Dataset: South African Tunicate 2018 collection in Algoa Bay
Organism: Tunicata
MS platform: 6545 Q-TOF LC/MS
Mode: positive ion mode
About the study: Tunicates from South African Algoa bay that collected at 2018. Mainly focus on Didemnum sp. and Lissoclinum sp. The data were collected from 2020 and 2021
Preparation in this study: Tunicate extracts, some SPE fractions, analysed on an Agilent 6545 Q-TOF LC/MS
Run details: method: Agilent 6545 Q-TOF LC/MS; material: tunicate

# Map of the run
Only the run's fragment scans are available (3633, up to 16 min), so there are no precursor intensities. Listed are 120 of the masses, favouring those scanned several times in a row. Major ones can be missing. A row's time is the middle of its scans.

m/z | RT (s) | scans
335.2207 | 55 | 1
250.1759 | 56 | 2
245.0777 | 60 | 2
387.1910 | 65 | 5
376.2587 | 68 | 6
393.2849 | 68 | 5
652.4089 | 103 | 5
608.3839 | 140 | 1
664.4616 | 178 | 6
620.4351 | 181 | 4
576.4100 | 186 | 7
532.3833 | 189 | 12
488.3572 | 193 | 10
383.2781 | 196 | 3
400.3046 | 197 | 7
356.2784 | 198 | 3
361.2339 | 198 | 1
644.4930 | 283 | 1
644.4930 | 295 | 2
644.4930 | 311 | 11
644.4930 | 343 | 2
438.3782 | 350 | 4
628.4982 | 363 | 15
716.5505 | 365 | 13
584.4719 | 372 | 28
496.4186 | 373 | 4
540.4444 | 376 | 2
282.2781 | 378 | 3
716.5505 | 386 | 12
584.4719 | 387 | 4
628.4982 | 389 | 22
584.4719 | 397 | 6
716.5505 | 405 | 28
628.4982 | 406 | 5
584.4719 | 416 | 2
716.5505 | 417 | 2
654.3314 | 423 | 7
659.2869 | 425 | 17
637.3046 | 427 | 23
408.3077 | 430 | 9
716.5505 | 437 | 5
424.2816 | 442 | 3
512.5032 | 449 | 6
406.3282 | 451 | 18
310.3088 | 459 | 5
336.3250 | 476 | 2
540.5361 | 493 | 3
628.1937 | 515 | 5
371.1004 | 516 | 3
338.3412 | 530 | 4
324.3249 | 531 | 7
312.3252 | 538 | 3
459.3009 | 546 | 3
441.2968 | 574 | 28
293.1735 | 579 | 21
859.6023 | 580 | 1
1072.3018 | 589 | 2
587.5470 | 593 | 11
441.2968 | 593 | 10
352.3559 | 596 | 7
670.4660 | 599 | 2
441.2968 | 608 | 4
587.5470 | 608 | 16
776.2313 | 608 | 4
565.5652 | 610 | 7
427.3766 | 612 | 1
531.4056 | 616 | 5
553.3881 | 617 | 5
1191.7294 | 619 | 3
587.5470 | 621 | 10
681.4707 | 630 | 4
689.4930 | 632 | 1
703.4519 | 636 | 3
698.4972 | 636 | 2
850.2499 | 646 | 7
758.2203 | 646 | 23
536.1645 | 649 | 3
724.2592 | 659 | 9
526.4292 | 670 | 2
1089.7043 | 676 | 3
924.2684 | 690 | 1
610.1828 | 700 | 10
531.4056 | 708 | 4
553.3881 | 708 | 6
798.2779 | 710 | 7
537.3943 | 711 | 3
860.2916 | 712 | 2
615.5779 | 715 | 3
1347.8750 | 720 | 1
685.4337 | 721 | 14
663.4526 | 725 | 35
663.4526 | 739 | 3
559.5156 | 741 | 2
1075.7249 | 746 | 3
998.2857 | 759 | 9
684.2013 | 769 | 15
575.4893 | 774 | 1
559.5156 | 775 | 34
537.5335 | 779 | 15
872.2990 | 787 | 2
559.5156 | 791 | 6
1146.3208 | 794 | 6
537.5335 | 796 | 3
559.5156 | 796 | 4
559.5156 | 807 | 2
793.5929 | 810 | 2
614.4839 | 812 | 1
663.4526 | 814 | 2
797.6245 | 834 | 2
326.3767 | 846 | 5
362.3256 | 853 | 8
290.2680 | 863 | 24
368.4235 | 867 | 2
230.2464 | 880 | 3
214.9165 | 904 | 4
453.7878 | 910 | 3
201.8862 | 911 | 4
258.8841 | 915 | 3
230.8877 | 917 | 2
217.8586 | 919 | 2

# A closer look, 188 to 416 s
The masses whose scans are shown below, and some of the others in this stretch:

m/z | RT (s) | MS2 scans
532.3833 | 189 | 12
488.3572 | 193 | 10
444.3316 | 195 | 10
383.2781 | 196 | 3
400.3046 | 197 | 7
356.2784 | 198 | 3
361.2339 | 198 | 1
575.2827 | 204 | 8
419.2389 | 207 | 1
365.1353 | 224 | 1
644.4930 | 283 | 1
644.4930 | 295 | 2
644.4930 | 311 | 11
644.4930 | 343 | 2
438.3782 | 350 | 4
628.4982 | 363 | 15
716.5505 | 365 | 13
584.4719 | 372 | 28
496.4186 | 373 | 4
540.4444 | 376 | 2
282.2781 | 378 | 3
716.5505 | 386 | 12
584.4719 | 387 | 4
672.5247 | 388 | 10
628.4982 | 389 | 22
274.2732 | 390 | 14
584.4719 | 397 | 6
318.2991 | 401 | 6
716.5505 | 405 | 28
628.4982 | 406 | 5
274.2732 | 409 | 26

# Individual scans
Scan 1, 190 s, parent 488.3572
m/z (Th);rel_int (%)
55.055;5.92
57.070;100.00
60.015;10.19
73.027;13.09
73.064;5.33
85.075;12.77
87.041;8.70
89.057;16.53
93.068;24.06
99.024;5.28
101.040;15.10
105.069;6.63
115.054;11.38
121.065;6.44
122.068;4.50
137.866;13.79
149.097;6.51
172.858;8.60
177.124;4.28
[M+NH4]+ of C26H46O7, probably CC(C)(C)CC(C)(C)c1ccc(OCCOCCOCCOCCOCCOCCO)cc1. Confidence 0.73. Likely class: Benzene and substituted derivatives. A better scan would help confirm this.
Candidates for C26H46O7 [M+NH4]+, with the chance of each: 0.73 CC(C)(C)CC(C)(C)c1ccc(OCCOCCOCCOCCOCCOCCO)cc1 | 0.27 something else
Assigned peaks: m/z 149.097 C10H13O+ | m/z 121.065 C8H9O+ | m/z 115.054 C9H7+ | m/z 105.069 C8H9+ | m/z 57.070 C4H9+ from *C(C)(C)C | m/z 55.055 C4H7+

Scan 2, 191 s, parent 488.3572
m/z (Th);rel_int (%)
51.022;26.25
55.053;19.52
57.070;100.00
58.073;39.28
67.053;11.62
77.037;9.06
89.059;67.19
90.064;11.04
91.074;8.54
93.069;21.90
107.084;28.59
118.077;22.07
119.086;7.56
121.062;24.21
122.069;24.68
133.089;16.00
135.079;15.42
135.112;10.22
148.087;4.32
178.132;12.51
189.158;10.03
The ion is C26H50NO7+. A better scan would help confirm this. Confidence 0.92.
Assigned peaks: m/z 135.079 C9H11O+ | m/z 133.089 C9H11N+• | m/z 119.086 C9H11+ | m/z 118.077 C9H10+• | m/z 57.070 C4H9+ | m/z 51.022 C4H3+

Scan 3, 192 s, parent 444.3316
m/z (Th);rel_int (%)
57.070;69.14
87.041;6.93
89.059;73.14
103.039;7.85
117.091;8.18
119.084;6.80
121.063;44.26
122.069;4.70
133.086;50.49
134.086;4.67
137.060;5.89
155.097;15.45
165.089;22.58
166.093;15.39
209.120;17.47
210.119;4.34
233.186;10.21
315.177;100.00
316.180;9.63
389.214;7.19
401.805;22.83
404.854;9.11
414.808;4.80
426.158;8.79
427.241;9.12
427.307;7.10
Ion formula probably C24H46NO6+. A better scan would help confirm this.

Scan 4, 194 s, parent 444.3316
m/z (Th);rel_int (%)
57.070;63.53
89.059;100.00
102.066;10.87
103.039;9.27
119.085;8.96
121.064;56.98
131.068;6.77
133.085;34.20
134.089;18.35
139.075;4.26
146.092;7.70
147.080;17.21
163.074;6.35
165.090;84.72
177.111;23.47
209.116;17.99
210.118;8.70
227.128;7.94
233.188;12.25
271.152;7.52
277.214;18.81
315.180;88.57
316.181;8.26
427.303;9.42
[M+NH4]+ of C24H42O6, probably CC(C)(C)CC(C)(C)c1ccc(OCCOCCOCCOCCOCCO)cc1. Confidence 0.76. Likely class: Benzene and substituted derivatives.
Candidates for C24H42O6 [M+NH4]+, with the chance of each: 0.76 CC(C)(C)CC(C)(C)c1ccc(OCCOCCOCCOCCOCCO)cc1 | 0.24 something else
Assigned peaks: m/z 427.303 C24H43O6+ | m/z 315.180 C16H27O6+ from *c1ccc(OCCOCCOCCOCCOCCO)cc1 | m/z 227.128 C12H19O4+ | m/z 209.116 C12H17O3+ | m/z 165.090 C10H13O2+ | m/z 163.074 C10H11O2+ | m/z 147.080 C10H11O+ | m/z 139.075 C8H11O2+ | m/z 121.064 C8H9O+ | m/z 119.085 C9H11+ | m/z 103.039 C4H7O3+ | m/z 57.070 C4H9+ from *C(C)(C)C

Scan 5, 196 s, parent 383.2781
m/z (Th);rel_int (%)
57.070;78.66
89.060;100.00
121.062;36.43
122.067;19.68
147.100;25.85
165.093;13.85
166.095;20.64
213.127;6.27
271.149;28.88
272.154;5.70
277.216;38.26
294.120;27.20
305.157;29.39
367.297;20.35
Ion C22H39O5+, likely [M+H]+ of C22H38O5; structure open.

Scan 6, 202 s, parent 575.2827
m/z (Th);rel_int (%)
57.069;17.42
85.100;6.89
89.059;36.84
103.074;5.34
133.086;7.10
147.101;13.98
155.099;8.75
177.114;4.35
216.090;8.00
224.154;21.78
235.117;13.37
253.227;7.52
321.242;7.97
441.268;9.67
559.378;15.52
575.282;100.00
Fragments with one fitting formula: 133.086 C6H13O3+, 89.059 C4H9O2+.

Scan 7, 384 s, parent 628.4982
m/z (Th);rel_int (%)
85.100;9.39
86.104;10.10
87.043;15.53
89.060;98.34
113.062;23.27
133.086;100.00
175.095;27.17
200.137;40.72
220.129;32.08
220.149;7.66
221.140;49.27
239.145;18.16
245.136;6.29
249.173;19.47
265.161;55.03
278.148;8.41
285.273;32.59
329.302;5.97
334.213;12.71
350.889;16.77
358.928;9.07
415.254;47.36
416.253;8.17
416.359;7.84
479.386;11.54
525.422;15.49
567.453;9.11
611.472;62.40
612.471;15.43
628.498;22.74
The ion is C32H70NO10+. Confidence 0.93. Likely class: Organooxygen compounds.
Assigned peaks: m/z 628.498 C32H70NO10+ precursor | m/z 612.471 C31H66NO10+ | m/z 611.472 C32H67O10+ | m/z 415.254 C18H39O10+ | m/z 334.213 C20H30O4+• | m/z 249.173 C15H23NO2+• | m/z 221.140 C13H19NO2+• | m/z 133.086 C6H13O3+ | m/z 89.060 C4H9O2+ | m/z 87.043 C4H7O2+

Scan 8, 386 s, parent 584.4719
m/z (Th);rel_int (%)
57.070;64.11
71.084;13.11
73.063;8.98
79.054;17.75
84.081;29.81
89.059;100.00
The ion is C30H66NO9+. Confidence 0.99. Likely class: Organooxygen compounds.
Assigned peaks: m/z 89.059 C4H9O2+ | m/z 79.054 C6H7+ | m/z 57.070 C4H9+

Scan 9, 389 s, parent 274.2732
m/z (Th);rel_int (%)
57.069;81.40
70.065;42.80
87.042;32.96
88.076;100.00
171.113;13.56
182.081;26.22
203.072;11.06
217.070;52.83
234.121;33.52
Ion C16H36NO2+, likely [M+H]+ of C16H35NO2; structure open. Confidence 0.92.
Candidates, with the chance of each: 0.44 Lauryldiethanolamine, CCCCCCCCCCCCN(CCO)CCO as [M+H]+ | 0.13 Palmitic acid, CCCCCCCCCCCCCCCC(=O)O as [M+NH4]+ | 0.43 something else
Assigned peaks: m/z 88.076 C4H10NO+ | m/z 70.065 C4H8N+ | m/z 57.069 C4H9+

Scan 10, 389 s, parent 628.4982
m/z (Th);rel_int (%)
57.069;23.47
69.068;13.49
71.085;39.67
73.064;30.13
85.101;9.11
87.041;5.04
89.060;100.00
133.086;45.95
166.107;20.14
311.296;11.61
The ion is C32H70NO10+. Confidence 0.99. Likely class: Organooxygen compounds.
Assigned peaks: m/z 311.296 C20H39O2+ | m/z 166.107 C6H16NO4+ | m/z 133.086 C6H13O3+ | m/z 89.060 C4H9O2+ | m/z 85.101 C6H13+ | m/z 73.064 C4H9O+ | m/z 71.085 C5H11+ | m/z 57.069 C4H9+

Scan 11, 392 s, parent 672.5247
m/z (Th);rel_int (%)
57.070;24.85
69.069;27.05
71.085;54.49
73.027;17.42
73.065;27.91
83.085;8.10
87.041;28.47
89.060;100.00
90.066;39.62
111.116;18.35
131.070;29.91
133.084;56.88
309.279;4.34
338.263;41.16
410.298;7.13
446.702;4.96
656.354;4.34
Ion C34H74NO11+, likely [M+NH4]+ of C34H70O11; structure open. Confidence 0.93.
Candidates for C34H70O11 [M+NH4]+, with the chance of each: 0.46 CCCCCCCCCCCCCCOCCOCCOCCOCCOCCOCCOCCOCCOCCOCCO | 0.18 CCCCCCCOCCOCCOCCOCCOCCOCCOCCOCCOCCOCCOCCCCCCC | 0.05 CCCCCCCCOCCOCCOCCOCCOCCOCCOCCOCCOCCOCCOCCCCCC | 0.04 CCCCCCCCCCOCCOCCOCCOCCOCCOCCOCCOCCOCCOCCOCCCC | 0.27 something else
Assigned peaks: m/z 309.279 C20H37O2+ | m/z 131.070 C6H11O3+ | m/z 111.116 C8H15+ | m/z 89.060 C4H9O2+ | m/z 83.085 C6H11+ | m/z 73.065 C4H9O+ | m/z 71.085 C5H11+ | m/z 69.069 C5H9+ | m/z 57.070 C4H9+

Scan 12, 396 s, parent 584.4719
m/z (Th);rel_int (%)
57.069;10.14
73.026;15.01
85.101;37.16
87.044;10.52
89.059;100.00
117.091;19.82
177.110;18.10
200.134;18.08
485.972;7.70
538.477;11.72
Ion C30H66NO9+, likely [M+NH4]+ of C30H62O9; structure open. Confidence 0.96.
Candidates for C30H62O9 [M+NH4]+, with the chance of each: 0.46 CCCCCCCCCCCCCCOCCOCCOCCOCCOCCOCCOCCOCCO | 0.15 CCCCCCCCOCCOCCOCCOCCOCCOCCOCCOCCOCCCCCC | 0.05 CCCCCCCOCCOCCOCCOCCOCCOCCOCCOCCOCCCCCCC | 0.04 CCCCCCCCCCOCCOCCOCCOCCOCCOCCOCCOCCOCCCC | 0.30 something else
Assigned peaks: m/z 117.091 C6H13O2+ | m/z 89.059 C4H9O2+ | m/z 87.044 C4H7O2+ | m/z 85.101 C6H13+ | m/z 57.069 C4H9+

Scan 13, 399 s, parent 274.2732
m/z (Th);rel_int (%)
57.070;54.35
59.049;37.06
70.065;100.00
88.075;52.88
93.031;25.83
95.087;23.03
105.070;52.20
The ion is C16H36NO2+. Confidence 0.99.
Candidates, with the chance of each: 0.21 Lauryldiethanolamine, CCCCCCCCCCCCN(CCO)CCO as [M+H]+ | 0.05 2-[2-ethyldecyl(2-hydroxyethyl)amino]ethanol, CCCCCCCCC(CC)CN(CCO)CCO as [M+H]+ | 0.04 Palmitic acid, CCCCCCCCCCCCCCCC(=O)O as [M+NH4]+ | 0.70 something else
Assigned peaks: m/z 88.075 C4H10NO+ | m/z 70.065 C4H8N+ | m/z 59.049 C3H7O+ | m/z 57.070 C4H9+

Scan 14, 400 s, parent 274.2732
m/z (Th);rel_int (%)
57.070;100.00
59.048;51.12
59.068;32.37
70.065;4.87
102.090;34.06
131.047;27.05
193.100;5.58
The ion is C16H36NO2+. Confidence 0.95.
Assigned peaks: m/z 70.065 C4H8N+ | m/z 59.048 C3H7O+ | m/z 57.070 C4H9+

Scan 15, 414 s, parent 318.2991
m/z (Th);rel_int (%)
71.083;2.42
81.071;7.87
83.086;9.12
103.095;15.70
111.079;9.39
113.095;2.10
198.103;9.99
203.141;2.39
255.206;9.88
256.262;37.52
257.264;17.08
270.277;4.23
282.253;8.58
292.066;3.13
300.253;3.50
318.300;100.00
Ion formula probably C18H40NO3+. A better scan would help confirm this.

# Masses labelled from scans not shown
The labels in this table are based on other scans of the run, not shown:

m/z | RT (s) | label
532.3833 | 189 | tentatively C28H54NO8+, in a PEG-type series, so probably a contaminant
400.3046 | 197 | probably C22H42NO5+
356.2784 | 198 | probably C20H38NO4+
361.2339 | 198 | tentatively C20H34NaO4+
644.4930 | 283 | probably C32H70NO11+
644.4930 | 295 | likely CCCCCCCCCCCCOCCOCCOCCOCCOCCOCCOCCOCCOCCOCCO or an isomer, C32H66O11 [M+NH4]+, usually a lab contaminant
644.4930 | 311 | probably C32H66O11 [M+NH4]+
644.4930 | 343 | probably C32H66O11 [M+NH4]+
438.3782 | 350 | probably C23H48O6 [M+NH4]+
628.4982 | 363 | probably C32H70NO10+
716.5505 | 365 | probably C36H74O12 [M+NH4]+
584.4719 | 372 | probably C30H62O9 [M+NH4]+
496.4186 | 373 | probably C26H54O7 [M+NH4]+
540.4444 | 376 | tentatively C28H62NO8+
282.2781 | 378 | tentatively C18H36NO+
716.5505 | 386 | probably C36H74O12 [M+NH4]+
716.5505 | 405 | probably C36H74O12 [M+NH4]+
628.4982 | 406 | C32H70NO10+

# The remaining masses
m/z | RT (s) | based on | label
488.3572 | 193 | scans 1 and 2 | likely CC(C)(C)CC(C)(C)c1ccc(OCCOCCOCCOCCOCCOCCO)cc1, C26H46O7 [M+NH4]+, usually a lab contaminant
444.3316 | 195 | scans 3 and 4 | likely CC(C)(C)CC(C)(C)c1ccc(OCCOCCOCCOCCOCCO)cc1, C24H42O6 [M+NH4]+, usually a lab contaminant
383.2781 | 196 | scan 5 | probably C22H38O5 [M+H]+
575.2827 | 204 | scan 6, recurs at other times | unknown (perhaps background, or a peak's tail)
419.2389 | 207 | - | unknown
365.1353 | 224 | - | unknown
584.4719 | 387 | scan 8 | C30H66NO9+
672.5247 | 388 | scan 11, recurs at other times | probably C34H70O11 [M+NH4]+ (perhaps background, or a peak's tail)
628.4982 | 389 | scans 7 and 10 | C32H70NO10+
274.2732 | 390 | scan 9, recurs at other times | probably C16H35NO2 [M+H]+ (perhaps background, or a peak's tail)
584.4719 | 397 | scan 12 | probably C30H62O9 [M+NH4]+
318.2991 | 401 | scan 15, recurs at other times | tentatively C18H40NO3+ (perhaps background, or a peak's tail)
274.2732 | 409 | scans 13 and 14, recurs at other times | C16H36NO2+ (perhaps background, or a peak's tail)